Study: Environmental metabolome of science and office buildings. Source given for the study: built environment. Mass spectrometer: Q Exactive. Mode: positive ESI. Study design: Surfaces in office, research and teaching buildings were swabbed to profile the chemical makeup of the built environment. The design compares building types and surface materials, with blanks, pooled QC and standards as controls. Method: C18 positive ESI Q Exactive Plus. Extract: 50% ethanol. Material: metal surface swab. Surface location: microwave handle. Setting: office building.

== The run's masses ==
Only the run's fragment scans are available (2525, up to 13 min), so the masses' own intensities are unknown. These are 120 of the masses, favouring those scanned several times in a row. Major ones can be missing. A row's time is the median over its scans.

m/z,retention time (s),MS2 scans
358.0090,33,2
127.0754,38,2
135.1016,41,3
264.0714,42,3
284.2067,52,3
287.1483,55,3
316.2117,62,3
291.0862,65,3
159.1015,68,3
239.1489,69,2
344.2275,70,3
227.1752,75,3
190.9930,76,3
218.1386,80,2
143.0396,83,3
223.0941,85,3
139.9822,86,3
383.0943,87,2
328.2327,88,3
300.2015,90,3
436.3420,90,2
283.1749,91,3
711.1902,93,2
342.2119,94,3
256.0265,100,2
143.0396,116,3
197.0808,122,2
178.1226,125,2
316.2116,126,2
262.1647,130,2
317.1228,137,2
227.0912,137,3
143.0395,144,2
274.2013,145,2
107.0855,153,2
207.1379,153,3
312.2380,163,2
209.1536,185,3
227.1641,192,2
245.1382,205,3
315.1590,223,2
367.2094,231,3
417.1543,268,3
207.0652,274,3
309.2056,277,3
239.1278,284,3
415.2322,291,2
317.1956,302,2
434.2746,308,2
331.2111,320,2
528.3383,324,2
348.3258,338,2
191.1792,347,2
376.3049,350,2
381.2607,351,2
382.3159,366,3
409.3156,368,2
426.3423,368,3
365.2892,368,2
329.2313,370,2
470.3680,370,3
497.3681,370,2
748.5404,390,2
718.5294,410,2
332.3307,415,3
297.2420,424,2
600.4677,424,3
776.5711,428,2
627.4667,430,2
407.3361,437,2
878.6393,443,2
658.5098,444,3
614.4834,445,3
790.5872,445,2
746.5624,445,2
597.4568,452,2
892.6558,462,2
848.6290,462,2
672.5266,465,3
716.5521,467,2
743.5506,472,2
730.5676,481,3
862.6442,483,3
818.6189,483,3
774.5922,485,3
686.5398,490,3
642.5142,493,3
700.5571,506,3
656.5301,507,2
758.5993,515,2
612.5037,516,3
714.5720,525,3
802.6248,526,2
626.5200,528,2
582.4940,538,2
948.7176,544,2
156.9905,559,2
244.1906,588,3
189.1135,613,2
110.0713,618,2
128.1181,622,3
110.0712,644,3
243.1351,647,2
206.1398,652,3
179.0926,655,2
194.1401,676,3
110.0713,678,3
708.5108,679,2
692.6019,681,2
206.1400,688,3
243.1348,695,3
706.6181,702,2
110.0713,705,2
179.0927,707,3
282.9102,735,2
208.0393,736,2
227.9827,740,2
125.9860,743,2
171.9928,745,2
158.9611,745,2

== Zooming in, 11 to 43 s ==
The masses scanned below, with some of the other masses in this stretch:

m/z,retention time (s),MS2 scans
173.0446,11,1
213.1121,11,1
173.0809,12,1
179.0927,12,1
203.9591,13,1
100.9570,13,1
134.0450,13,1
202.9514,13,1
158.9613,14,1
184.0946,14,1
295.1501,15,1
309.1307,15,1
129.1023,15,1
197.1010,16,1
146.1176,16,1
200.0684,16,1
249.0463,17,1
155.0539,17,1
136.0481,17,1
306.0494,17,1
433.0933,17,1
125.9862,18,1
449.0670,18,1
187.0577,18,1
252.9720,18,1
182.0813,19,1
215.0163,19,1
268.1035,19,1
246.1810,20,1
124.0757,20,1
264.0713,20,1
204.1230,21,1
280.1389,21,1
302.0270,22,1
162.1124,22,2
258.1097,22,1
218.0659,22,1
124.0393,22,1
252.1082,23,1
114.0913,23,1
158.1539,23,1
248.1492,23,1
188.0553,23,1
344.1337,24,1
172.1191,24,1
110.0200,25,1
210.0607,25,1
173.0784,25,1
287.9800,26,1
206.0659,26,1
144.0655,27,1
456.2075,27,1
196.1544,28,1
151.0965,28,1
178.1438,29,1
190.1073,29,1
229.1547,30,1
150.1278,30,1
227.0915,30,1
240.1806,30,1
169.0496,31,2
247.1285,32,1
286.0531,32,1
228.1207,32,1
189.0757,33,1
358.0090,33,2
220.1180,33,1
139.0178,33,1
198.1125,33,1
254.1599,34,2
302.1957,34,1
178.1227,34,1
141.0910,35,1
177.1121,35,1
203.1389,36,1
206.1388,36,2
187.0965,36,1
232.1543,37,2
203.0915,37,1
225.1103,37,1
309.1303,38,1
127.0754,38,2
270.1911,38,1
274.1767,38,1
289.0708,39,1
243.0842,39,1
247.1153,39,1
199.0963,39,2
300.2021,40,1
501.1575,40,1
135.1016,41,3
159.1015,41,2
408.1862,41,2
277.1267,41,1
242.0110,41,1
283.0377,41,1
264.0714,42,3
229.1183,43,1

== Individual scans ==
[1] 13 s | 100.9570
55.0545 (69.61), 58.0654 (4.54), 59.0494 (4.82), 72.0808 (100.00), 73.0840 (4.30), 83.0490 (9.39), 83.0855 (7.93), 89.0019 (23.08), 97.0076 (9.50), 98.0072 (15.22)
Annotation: Unassigned.

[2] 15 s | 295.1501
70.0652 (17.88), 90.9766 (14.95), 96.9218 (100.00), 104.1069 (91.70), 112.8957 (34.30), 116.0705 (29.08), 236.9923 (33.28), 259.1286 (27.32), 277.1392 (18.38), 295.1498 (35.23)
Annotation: C11H23N2O7+; most likely C11H22N2O7 as [M+H]+. No structure assigned. This scan alone may not settle the call. Estimated probability 0.83.
Fragment ions: 70.0652: C4H8N+ | 104.1069: C5H14NO+ | 116.0705: C5H10NO2+ | 259.1286: C11H19N2O5+ | 277.1392: C11H21N2O6+ | 295.1498: precursor
Candidates for C11H22N2O7 [M+H]+, with the chance of each: NCCCC(NCC(=O)C(O)C(O)C(O)CO)C(=O)O, p=0.13 | NC(CCCNCC(=O)C(O)C(O)C(O)CO)C(=O)O (in silico), p=0.10 | NC(CCCNCC1(O)OCC(O)C(O)C1O)C(=O)O, p=0.03 | not listed, p=0.74

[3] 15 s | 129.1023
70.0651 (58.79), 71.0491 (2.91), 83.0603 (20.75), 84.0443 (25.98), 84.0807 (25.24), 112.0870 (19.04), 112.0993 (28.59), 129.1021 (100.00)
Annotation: The ion is C6H13N2O+. Estimated probability 1.00.
Fragment ions: 70.0651: C4H8N+ | 71.0491: C4H7O+ | 83.0603: C4H7N2+ | 84.0443: C4H6NO+ | 84.0807: C5H10N+ | 129.1021: precursor

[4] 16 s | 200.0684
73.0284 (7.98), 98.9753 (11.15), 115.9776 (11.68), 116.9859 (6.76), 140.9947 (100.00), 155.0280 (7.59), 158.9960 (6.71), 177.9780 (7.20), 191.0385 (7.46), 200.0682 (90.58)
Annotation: C7H15KNO3+; most likely C7H15NO3 as [M+K]+. No structure assigned. This ion alone may not settle the call. Estimated probability 0.84.
Fragment ions: 73.0284: C3H5O2+ | 140.9947: C4H6KO3+ | 200.0682: precursor

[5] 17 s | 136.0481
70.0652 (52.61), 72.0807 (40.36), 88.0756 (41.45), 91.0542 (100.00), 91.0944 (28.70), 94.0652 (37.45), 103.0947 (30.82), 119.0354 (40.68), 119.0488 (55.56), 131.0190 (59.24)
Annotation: The ion is C4H7N3NaO+. This ion alone may not settle the call.

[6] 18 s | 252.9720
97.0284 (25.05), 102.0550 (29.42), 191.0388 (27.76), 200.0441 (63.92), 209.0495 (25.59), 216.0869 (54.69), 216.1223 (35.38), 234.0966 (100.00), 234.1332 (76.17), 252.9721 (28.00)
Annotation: Unassigned.

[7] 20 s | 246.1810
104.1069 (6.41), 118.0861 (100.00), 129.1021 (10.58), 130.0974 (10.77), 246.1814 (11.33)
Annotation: Ion formula probably C11H24N3O3+. This ion alone may not settle the call. Estimated probability 0.58.
Fragment ions: 104.1069: C5H14NO+ | 118.0861: C5H12NO2+ | 129.1021: C6H13N2O+ | 130.0974: C5H12N3O+ | 246.1814: precursor

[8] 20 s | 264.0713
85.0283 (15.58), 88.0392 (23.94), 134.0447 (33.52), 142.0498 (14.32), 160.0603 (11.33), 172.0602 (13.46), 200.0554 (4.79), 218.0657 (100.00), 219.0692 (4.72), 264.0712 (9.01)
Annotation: Tentatively 2-[bis(carboxymethyl)amino]pentanedioic acid, O=C(O)CCC(C(=O)O)N(CC(=O)O)CC(=O)O (C9H13NO8, [M+H]+). Estimated probability 0.53. Class: Carboxylic acids and derivatives.
Fragment ions: 85.0283: C4H5O2+ | 88.0392: C3H6NO2+ | 134.0447: C4H8NO4+ | 142.0498: C6H8NO3+ | 160.0603: C6H10NO4+ | 172.0602: C7H10NO4+ | 200.0554: C8H10NO5+ | 218.0657: C8H12NO6+ | 264.0712: precursor
Candidates for C9H13NO8 [M+H]+, with the chance of each: 2-[bis(carboxymethyl)amino]pentanedioic acid, O=C(O)CCC(C(=O)O)N(CC(=O)O)CC(=O)O, p=0.53 | 2-[bis(formyloxymethyl)amino]pentanedioic acid, O=COCN(COC=O)C(CCC(=O)O)C(=O)O, p=0.05 | not listed, p=0.42

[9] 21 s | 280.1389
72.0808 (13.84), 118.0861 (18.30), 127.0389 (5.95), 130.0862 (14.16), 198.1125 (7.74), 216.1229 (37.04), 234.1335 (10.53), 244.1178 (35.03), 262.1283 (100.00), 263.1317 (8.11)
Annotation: Level 3: related to the [M+H]+ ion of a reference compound, CC(C)CC(NC(C=O)C(O)C(O)C(O)CO)C(=O)O, with -CH2 (-14.0157 Da). So [M+H]+ of C11H21NO7. Treat the relationship as a lead only.
Fragment ions: 72.0808: C4H10N+ | 118.0861: C5H12NO2+ | 127.0389: C6H7O3+ | 198.1125: C10H16NO3+ | 216.1229: C10H18NO4+ | 234.1335: C10H20NO5+ | 244.1178: C11H18NO5+ | 262.1283: C11H20NO6+

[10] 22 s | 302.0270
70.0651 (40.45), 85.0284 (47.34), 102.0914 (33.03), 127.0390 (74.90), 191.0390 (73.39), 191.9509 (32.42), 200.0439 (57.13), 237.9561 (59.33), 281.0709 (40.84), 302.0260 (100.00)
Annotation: Comes out with scan 8, and the two masses fit one molecule, C9H13NO8, as [M+H]+ there and [M+K]+ here. The ion is then C9H13KNO8+.

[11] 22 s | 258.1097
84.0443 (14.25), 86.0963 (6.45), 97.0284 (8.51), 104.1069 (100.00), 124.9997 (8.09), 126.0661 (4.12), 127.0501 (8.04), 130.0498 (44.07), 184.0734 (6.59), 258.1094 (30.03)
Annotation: The ion is C8H21NO6P+. Estimated probability 1.00. Class: Glycerophospholipids.
Fragment ions: 84.0443: C4H6NO+ | 86.0963: C5H12N+ | 97.0284: C5H5O2+ | 104.1069: C5H14NO+ | 124.9997: C2H6O4P+ | 130.0498: C5H8NO3+ | 184.0734: C5H15NO4P+ | 258.1094: precursor

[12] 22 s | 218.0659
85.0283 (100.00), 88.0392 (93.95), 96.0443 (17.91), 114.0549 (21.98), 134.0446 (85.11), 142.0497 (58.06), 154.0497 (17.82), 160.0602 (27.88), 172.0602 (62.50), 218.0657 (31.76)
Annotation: The ion is C8H12NO6+. Estimated probability 1.00. Class: Carboxylic acids and derivatives.
Fragment ions: 85.0283: C4H5O2+ | 88.0392: C3H6NO2+ | 96.0443: C5H6NO+ | 114.0549: C5H8NO2+ | 134.0446: C4H8NO4+ | 142.0497: C6H8NO3+ | 154.0497: C7H8NO3+ | 160.0602: C6H10NO4+ | 172.0602: C7H10NO4+ | 218.0657: precursor

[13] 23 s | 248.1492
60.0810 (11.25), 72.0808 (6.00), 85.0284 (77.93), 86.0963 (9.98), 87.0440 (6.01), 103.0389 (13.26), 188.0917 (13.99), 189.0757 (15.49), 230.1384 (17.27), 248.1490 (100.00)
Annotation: [M+H]+ of CAR 4:0;O, C11H21NO5 (rule-based lipid annotation). Only the carbons, unsaturation and extra oxygens of the chain are known.
Fragment ions: 60.0810: C3H10N+ | 72.0808: C4H10N+ | 85.0284: C4H5O2+ | 86.0963: C5H12N+ | 87.0440: C4H7O2+ | 103.0389: C4H7O3+ | 188.0917: C8H14NO4+ | 189.0757: C8H13O5+ | 230.1384: C11H20NO4+ | 248.1490: precursor

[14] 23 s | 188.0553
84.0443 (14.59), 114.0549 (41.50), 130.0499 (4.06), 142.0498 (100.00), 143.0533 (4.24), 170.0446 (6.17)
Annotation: The ion is C7H10NO5+. Estimated probability 0.99. Class: Carboxylic acids and derivatives.
Fragment ions: 84.0443: C4H6NO+ | 114.0549: C5H8NO2+ | 130.0499: C5H8NO3+ | 142.0498: C6H8NO3+ | 170.0446: C7H8NO4+
Candidates for C7H9NO5 [M+H]+, with the chance of each: Macpca, O=C(O)CC(=O)NC1(C(=O)O)CC1, p=0.22 | not listed, p=0.78

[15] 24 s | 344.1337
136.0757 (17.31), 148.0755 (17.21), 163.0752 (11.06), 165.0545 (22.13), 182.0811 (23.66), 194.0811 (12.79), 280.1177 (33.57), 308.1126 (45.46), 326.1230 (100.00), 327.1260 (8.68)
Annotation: C15H22NO8+; most likely C15H21NO8 as [M+H]+. No structure assigned. Estimated probability 0.97. Class: Carboxylic acids and derivatives.
Fragment ions: 136.0757: C8H10NO+ | 148.0755: C9H10NO+ | 163.0752: C10H11O2+ | 165.0545: C9H9O3+ | 182.0811: C9H12NO3+ | 194.0811: C10H12NO3+ | 280.1177: C14H18NO5+ | 308.1126: C15H18NO6+ | 326.1230: C15H20NO7+
Candidates for C15H21NO8 [M+H]+, with the chance of each: N-(1-deoxy-fructopyranos-1-yl)-tyrosine betaine, O=C(O)C(Cc1ccc(O)cc1)NCC1(O)OCC(O)C(O)C1O, p=0.18 | N-Fructosyl tyrosine, O=C(O)C(Cc1ccc(O)cc1)NCC1(O)OC(CO)C(O)C1O, p=0.17 | O=C(O)C(Cc1ccc(O)cc1)NCC(=O)C(O)C(O)C(O)CO, p=0.03 | not listed, p=0.62

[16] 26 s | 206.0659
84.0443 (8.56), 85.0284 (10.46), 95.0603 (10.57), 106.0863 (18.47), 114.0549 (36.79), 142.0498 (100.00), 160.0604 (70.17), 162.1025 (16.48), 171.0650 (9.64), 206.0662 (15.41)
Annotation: Tentatively 2-(carboxymethylamino)pentanedioic acid, O=C(O)CCC(NCC(=O)O)C(=O)O (C7H11NO6, [M+H]+). Estimated probability 0.53. Class: Carboxylic acids and derivatives.
Fragment ions: 84.0443: C4H6NO+ | 85.0284: C4H5O2+ | 106.0863: C4H12NO2+ | 114.0549: C5H8NO2+ | 142.0498: C6H8NO3+ | 160.0604: C6H10NO4+ | 206.0662: precursor
Candidates for C7H11NO6 [M+H]+, with the chance of each: 2-(carboxymethylamino)pentanedioic acid, O=C(O)CCC(NCC(=O)O)C(=O)O, p=0.53 | not listed, p=0.47

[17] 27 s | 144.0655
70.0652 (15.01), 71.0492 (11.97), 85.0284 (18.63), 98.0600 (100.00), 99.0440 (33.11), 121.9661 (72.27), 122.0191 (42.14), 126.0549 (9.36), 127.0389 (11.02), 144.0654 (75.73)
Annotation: The ion is C6H10NO3+. Estimated probability 0.99.
Fragment ions: 70.0652: C4H8N+ | 71.0492: C4H7O+ | 85.0284: C4H5O2+ | 98.0600: C5H8NO+ | 99.0440: C5H7O2+ | 126.0549: C6H8NO2+ | 127.0389: C6H7O3+ | 144.0654: precursor

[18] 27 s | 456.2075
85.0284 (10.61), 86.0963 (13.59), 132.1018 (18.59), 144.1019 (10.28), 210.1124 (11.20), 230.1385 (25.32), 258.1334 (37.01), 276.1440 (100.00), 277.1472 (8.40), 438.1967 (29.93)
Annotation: The ion is C18H34NO12+. Estimated probability 1.00.
Fragment ions: 85.0284: C4H5O2+ | 86.0963: C5H12N+ | 132.1018: C6H14NO2+ | 144.1019: C7H14NO2+ | 210.1124: C11H16NO3+ | 230.1385: C11H20NO4+ | 258.1334: C12H20NO5+ | 276.1440: C12H22NO6+ | 438.1967: C18H32NO11+

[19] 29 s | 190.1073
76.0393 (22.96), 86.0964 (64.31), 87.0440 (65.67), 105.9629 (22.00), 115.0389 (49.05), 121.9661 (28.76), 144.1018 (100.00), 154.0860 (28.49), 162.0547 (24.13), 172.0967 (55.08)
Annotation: The ion is C8H16NO4+. Estimated probability 1.00.
Fragment ions: 76.0393: C2H6NO2+ | 86.0964: C5H12N+ | 87.0440: C4H7O2+ | 115.0389: C5H7O3+ | 144.1018: C7H14NO2+ | 154.0860: C8H12NO2+ | 172.0967: C8H14NO3+

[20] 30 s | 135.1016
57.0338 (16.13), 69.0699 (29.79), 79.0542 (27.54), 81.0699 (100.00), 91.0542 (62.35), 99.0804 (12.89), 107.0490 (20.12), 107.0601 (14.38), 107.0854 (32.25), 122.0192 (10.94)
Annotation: C6H15O3+; most likely C6H14O3 as [M+H]+. No structure assigned. Estimated probability 0.99.
Fragment ions: 57.0338: C3H5O+ | 69.0699: C5H9+ | 81.0699: C6H9+ | 99.0804: C6H11O+
Candidates for C6H14O3 [M+H]+, with the chance of each: Trimethylolpropane, CCC(CO)(CO)CO, p=0.21 | 1,2,6-Hexanetriol, OCCCCC(O)CO, p=0.11 | hexane-1,2,4-triol, CCC(O)CC(O)CO, p=0.08 | 2,3-dimethylbutane-1,2,4-triol, CC(CO)C(C)(O)CO, p=0.03 | not listed, p=0.57

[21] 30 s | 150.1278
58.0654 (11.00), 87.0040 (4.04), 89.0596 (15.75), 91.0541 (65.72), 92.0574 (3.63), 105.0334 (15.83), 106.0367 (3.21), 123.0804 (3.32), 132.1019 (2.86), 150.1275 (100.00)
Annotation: The ion is C10H16N+. This scan alone may not settle the call. Estimated probability 0.97.
Fragment ions: 58.0654: C3H8N+ | 91.0541: C7H7+ | 150.1275: precursor

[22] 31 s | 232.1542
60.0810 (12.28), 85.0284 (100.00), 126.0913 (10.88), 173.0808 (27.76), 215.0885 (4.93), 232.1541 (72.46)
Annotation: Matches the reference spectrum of CAR 4:0: C11H21NO4, ion [M+H]+. Branching and the place of the chain on the backbone are not determined.
Fragment ions: 60.0810: C3H10N+ | 85.0284: C4H5O2+ | 173.0808: C8H13O4+ | 232.1541: precursor

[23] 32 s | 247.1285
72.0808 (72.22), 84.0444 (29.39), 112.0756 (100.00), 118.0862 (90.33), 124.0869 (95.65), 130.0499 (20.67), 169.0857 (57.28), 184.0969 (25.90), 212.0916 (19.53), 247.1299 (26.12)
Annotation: C10H19N2O5+; most likely C10H18N2O5 as [M+H]+. No structure assigned. Estimated probability 0.96. Class: Carboxylic acids and derivatives.
Fragment ions: 72.0808: C4H10N+ | 84.0444: C4H6NO+ | 112.0756: C6H10NO+ | 118.0862: C5H12NO2+ | 130.0499: C5H8NO3+ | 169.0857: C9H13O3+ | 184.0969: C9H14NO3+ | 212.0916: C10H14NO4+ | 247.1299: precursor
Candidates for C10H18N2O5 [M+H]+, with the chance of each: gamma-glutamylvaline, CC(C)C(NC(=O)CCC(N)C(=O)O)C(=O)O, p=0.10 | not listed, p=0.90

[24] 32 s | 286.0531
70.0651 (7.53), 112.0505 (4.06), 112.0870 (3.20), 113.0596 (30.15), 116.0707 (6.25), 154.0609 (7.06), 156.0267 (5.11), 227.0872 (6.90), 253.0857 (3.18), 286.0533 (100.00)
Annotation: Ion formula probably C9H13NNaO8+. This ion alone may not settle the call. Estimated probability 0.86.
Fragment ions: 70.0651: C4H8N+ | 113.0596: C6H9O2+ | 116.0707: C5H10NO2+ | 156.0267: C4H7NNaO4+ | 286.0533: precursor

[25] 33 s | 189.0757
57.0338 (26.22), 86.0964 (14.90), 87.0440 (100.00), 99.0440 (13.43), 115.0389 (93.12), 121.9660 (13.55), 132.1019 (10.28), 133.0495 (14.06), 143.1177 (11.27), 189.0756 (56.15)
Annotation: Neutral losses: C5H8O4 to 57.0338. Low-mass fragments fit 133.0495 C5H9O4+, 115.0389 C5H7O3+, 99.0440 C5H7O2+, 87.0440 C4H7O2+, 57.0338 C3H5O+.

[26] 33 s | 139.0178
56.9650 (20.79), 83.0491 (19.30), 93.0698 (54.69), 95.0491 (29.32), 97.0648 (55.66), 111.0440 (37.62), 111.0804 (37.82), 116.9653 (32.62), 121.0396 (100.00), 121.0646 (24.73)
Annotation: Unknown.

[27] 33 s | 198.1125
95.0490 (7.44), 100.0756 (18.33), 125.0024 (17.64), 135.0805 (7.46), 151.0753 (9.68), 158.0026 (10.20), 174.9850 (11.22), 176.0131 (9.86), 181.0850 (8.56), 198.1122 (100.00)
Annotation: The ion is C10H16NO3+. Estimated probability 0.99.
Fragment ions: 95.0490: C6H7O+ | 135.0805: C9H11O+ | 151.0753: C9H11O2+ | 181.0850: C10H13O3+ | 198.1122: precursor

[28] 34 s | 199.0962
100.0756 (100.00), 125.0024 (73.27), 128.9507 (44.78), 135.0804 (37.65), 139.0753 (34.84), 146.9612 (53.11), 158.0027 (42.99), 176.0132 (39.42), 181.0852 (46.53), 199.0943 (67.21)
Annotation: C10H15O4+; most likely C10H14O4 as [M+H]+. No structure assigned.

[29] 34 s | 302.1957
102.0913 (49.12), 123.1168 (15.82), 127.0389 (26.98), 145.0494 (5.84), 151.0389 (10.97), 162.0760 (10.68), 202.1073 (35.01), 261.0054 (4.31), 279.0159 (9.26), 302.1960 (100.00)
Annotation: C15H28NO5+; most likely C15H27NO5 as [M+H]+. No structure assigned. Estimated probability 0.72.
Fragment ions: 102.0913: C5H12NO+ | 123.1168: C9H15+ | 127.0389: C6H7O3+ | 145.0494: C6H9O4+ | 151.0389: C8H7O3+ | 162.0760: C6H12NO4+ | 202.1073: C9H16NO4+ | 302.1960: precursor
Candidates for C15H27NO5 [M+H]+, with the chance of each: CC1(C)CC(OC(=O)CCC(=O)O)CC(C)(C)N1CCO, p=0.14 | CC1(C)CC(O)CC(C)(C)N1CCOC(=O)CCC(=O)O, p=0.10 | not listed, p=0.76

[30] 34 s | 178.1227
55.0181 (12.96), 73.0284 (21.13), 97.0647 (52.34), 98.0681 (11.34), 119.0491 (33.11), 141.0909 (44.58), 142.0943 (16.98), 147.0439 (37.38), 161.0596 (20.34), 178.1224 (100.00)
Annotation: The ion is C11H16NO+.

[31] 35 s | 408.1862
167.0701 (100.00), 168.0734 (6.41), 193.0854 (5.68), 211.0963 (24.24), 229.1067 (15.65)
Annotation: [M+NH4]+ of C17H26O10; a weak lead is COc1cc(CC(O)CO)cc(OC)c1OC1OC(CO)C(O)C(O)C1O or something close to it. Estimated probability 0.53.
Fragment ions: 167.0701: C9H11O3+ | 193.0854: C11H13O3+ | 211.0963: C11H15O4+ | 229.1067: C11H17O5+

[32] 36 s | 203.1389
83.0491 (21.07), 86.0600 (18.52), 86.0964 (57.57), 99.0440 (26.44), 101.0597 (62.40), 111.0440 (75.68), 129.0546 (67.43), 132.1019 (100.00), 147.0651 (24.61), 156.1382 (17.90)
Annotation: C9H19N2O3+; most likely C9H18N2O3 as [M+H]+. No structure assigned. Estimated probability 0.92. Class: Carboxylic acids and derivatives.
Fragment ions: 83.0491: C5H7O+ | 86.0600: C4H8NO+ | 86.0964: C5H12N+ | 99.0440: C5H7O2+ | 101.0597: C5H9O2+ | 111.0440: C6H7O2+ | 129.0546: C6H9O3+ | 132.1019: C6H14NO2+

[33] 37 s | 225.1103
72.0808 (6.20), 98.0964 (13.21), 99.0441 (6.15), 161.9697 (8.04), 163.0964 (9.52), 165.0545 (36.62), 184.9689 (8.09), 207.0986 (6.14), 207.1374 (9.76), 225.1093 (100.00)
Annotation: Neutral losses: H2O to 207.0986. Low-mass fragments fit 163.0964 C7H15O4+, 99.0441 C5H7O2+, 72.0808 C4H10N+.

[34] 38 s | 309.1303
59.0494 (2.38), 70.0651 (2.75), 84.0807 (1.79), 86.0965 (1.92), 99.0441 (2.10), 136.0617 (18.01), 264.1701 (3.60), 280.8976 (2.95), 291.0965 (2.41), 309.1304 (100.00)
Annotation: Ion formula probably C12H17N6O4+. This ion alone may not settle the call. Estimated probability 0.64.
Fragment ions: 59.0494: C3H7O+ | 70.0651: C4H8N+ | 84.0807: C5H10N+ | 86.0965: C5H12N+ | 99.0441: C5H7O2+ | 136.0617: C5H6N5+ | 291.0965: C12H13N5O4+• | 309.1304: precursor

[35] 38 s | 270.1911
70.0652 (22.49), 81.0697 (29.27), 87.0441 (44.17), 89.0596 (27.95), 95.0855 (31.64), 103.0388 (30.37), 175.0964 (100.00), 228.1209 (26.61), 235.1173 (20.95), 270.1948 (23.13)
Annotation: Ion formula probably C11H28NO6+. This scan alone may not settle the call. Estimated probability 0.78.
Fragment ions: 81.0697: C6H9+ | 87.0441: C4H7O2+ | 89.0596: C4H9O2+ | 95.0855: C7H11+ | 103.0388: C4H7O3+ | 175.0964: C8H15O4+

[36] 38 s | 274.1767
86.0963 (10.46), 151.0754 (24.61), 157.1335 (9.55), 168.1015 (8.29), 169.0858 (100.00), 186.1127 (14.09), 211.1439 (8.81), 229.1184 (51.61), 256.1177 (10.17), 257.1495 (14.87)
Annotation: Neutral losses: NH3 to 257.1495, C2H7N to 229.1184. Candidate ion formulas, none certain: C12H24N3O4+ 0.64. Top candidate: [M+H]+ of C12H23N3O4. Under C12H24N3O4+: assigned product ions: 257.1495 C12H21N2O4+, 229.1184 C10H17N2O4+, 211.1439 C11H19N2O2+, 186.1127 C9H16NO3+, 169.0858 C9H13O3+, 168.1015 C9H14NO2+, 157.1335 C8H17N2O+, 151.0754 C9H11O2+, 86.0963 C5H12N+.

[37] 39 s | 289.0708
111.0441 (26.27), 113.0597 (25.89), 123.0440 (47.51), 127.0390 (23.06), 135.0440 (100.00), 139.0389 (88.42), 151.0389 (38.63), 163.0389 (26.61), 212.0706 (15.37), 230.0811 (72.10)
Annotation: Low-mass fragments fit 139.0389 C7H7O3+, 127.0390 C6H7O3+, 123.0440 C7H7O2+, 111.0441 C6H7O2+.

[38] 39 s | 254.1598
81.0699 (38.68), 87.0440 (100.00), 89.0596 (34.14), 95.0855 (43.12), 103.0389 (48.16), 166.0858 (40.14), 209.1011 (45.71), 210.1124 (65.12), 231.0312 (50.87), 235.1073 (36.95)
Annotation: The ion is C10H24NO6+. This scan alone may not settle the call. Estimated probability 0.95.
Fragment ions: 81.0699: C6H9+ | 87.0440: C4H7O2+ | 89.0596: C4H9O2+ | 95.0855: C7H11+ | 103.0389: C4H7O3+ | 166.0858: C9H12NO2+ | 209.1011: C8H17O6+

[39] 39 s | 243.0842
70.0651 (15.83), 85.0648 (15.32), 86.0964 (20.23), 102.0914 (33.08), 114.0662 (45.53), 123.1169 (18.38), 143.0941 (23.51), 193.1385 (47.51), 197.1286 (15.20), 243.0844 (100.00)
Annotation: Low-mass fragments fit 114.0662 C4H8N3O+, 85.0648 C5H9O+, 70.0651 C4H8N+. Possible markers: 70.0651 (proline immonium).

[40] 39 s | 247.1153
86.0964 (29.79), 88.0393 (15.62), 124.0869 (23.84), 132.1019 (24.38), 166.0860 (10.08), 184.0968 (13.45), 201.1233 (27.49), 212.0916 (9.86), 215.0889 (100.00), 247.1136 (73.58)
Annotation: Neutral losses: CH4O to 215.0889. Low-mass fragments fit 124.0869 C6H10N3+, 88.0393 C3H6NO2+, 86.0964 C5H12N+. Possible markers: 86.0964 (leucine or isoleucine immonium).

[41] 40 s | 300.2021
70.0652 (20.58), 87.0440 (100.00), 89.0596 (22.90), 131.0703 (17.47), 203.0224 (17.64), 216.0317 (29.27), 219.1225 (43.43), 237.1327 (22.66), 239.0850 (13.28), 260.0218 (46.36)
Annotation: The ion is C12H30NO7+. This scan alone may not settle the call. Estimated probability 0.91.
Fragment ions: 87.0440: C4H7O2+ | 89.0596: C4H9O2+ | 131.0703: C6H11O3+ | 219.1225: C10H19O5+ | 237.1327: C10H21O6+

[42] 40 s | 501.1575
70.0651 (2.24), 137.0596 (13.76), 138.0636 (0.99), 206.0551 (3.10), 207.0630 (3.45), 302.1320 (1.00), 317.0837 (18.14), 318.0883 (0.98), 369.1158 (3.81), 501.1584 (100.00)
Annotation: Neutral losses: C5H8O4 to 369.1158. Low-mass fragments fit 137.0596 C8H9O2+, 70.0651 C4H8N+.

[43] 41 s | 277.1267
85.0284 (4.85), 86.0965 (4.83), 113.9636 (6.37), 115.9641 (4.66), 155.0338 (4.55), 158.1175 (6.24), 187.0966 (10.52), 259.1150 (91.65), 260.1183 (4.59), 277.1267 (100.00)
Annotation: Neutral losses: H2O to 259.1150. Low-mass fragments fit 158.1175 C8H16NO2+, 86.0965 C5H12N+, 85.0284 C4H5O2+.

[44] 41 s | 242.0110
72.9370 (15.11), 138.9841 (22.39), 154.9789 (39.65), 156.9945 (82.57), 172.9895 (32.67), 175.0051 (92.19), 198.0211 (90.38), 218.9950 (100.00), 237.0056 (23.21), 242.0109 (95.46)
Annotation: Probably not a sample metabolite as such: iron adduct ion, FeC8H12NO4+. Estimated probability 0.91.

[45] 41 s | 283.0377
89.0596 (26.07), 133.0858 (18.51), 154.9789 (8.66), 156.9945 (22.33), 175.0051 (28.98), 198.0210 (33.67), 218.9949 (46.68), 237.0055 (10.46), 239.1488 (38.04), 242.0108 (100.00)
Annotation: Probably not a sample metabolite as such: iron adduct ion, FeC10H15N2O4+. Estimated probability 0.87.

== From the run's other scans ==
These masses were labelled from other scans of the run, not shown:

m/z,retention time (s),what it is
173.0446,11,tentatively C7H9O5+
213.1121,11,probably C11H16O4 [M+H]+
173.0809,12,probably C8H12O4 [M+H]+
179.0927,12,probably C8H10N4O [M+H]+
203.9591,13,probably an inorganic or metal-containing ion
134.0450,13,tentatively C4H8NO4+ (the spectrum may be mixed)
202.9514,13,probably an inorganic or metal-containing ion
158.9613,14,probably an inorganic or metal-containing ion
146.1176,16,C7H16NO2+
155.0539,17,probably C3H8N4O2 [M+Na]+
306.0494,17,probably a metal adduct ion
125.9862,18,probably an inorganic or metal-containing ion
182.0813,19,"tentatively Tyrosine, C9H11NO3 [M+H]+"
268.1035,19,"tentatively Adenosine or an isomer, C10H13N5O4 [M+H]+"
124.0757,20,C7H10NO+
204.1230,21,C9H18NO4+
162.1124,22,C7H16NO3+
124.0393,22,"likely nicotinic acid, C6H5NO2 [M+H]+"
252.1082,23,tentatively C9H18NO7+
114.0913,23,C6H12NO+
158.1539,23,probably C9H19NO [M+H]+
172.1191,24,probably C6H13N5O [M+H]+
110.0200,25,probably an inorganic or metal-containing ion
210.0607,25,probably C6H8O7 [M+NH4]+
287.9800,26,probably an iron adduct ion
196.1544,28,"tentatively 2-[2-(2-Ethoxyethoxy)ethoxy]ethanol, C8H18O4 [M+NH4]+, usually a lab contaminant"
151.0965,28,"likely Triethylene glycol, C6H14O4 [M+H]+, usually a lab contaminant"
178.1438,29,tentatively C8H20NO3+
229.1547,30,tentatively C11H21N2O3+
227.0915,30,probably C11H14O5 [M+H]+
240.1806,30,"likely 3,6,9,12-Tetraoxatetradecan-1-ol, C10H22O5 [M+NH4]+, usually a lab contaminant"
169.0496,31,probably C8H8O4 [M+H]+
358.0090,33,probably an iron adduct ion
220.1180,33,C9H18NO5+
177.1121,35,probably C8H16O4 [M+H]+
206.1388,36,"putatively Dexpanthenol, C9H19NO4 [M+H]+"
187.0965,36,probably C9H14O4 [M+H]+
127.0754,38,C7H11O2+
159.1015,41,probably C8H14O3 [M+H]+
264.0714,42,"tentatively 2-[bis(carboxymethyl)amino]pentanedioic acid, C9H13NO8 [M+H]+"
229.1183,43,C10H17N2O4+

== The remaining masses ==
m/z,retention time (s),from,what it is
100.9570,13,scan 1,no label
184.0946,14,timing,probably [M+Na]+ of the molecule that gives 200.0684 (C7H15NO3)
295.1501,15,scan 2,probably C11H22N2O7 [M+H]+
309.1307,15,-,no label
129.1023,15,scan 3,C6H13N2O+
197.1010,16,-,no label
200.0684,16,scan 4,probably C7H15NO3 [M+K]+
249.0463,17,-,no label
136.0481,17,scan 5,probably C4H7N3NaO+
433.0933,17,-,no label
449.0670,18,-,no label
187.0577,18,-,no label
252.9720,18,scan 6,no label
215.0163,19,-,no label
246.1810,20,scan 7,tentatively C11H24N3O3+
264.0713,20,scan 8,"tentatively 2-[bis(carboxymethyl)amino]pentanedioic acid, C9H13NO8 [M+H]+"
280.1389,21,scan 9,probably C11H21NO7 [M+H]+
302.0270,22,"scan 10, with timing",probably [M+K]+ of the molecule that gives 264.0713 (tentatively 2-[bis(carboxymethyl)amino]pentanedioic acid)
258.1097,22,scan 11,C8H21NO6P+
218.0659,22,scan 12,C8H12NO6+
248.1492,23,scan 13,"CAR 4:0;O, C11H21NO5 [M+H]+"
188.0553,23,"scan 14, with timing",probably [M+H-H2O]+ of the molecule that gives 206.0659 (tentatively 2-(carboxymethylamino)pentanedioic acid)
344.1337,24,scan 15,probably C15H21NO8 [M+H]+
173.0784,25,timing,"probably [M+Na]+ of the molecule that gives 151.0965 (likely Triethylene glycol), usually a lab contaminant"
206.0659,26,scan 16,"tentatively 2-(carboxymethylamino)pentanedioic acid, C7H11NO6 [M+H]+"
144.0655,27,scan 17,C6H10NO3+
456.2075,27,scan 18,C18H34NO12+
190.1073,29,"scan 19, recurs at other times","C8H16NO4+ (perhaps background, or a peak's tail)"
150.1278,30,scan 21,probably C10H16N+
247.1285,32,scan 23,probably C10H18N2O5 [M+H]+
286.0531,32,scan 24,tentatively C9H13NNaO8+
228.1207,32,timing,probably [M+Na]+ of the molecule that gives 206.1388 (putatively Dexpanthenol)
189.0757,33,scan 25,no label
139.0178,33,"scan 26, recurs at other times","no label (perhaps background, or a peak's tail)"
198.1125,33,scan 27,C10H16NO3+
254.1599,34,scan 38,probably C10H24NO6+
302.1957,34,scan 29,probably C15H27NO5 [M+H]+
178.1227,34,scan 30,probably C11H16NO+
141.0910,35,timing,probably [M+H-2H2O]+ of the molecule that gives 177.1121 (C8H16O4)
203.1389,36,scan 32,probably C9H18N2O3 [M+H]+
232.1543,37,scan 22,"putatively CAR 4:0, C11H21NO4 [M+H]+"
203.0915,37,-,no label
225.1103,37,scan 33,no label
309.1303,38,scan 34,tentatively C12H17N6O4+
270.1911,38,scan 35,tentatively C11H28NO6+
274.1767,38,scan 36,no label
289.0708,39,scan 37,no label
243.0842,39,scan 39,no label
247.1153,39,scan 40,no label
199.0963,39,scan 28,probably C10H14O4 [M+H]+
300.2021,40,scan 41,probably C12H30NO7+
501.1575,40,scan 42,no label
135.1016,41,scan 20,probably C6H14O3 [M+H]+
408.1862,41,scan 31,"tentatively COc1cc(CC(O)CO)cc(OC)c1OC1OC(CO)C(O)C(O)C1O or an isomer, C17H26O10 [M+NH4]+"
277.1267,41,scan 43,no label
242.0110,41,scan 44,probably an iron adduct ion
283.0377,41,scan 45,probably an iron adduct ion

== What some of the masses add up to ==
- At 16 s, 2 masses probably come from one molecule, C7H15NO3: 200.0684 [M+K]+ and 184.0946 [M+Na]+.
- At 20 s, 2 masses probably come from one molecule, tentatively 2-[bis(carboxymethyl)amino]pentanedioic acid (C9H13NO8): 264.0713 [M+H]+ and 302.0270 [M+K]+.
- At 26 s, 2 masses probably come from one molecule, tentatively 2-(carboxymethylamino)pentanedioic acid (C7H11NO6): 206.0659 [M+H]+ and 188.0553 [M+H-H2O]+.
- At 28 s, 2 masses probably come from one molecule, likely Triethylene glycol (C6H14O4), usually a lab contaminant: 151.0965 [M+H]+ and 173.0784 [M+Na]+.
- At 35 s, 2 masses probably come from one molecule, C8H16O4: 177.1121 [M+H]+ and 141.0910 [M+H-2H2O]+.
- At 36 s, 2 masses probably come from one molecule, putatively Dexpanthenol (C9H19NO4): 206.1388 [M+H]+ and 228.1207 [M+Na]+.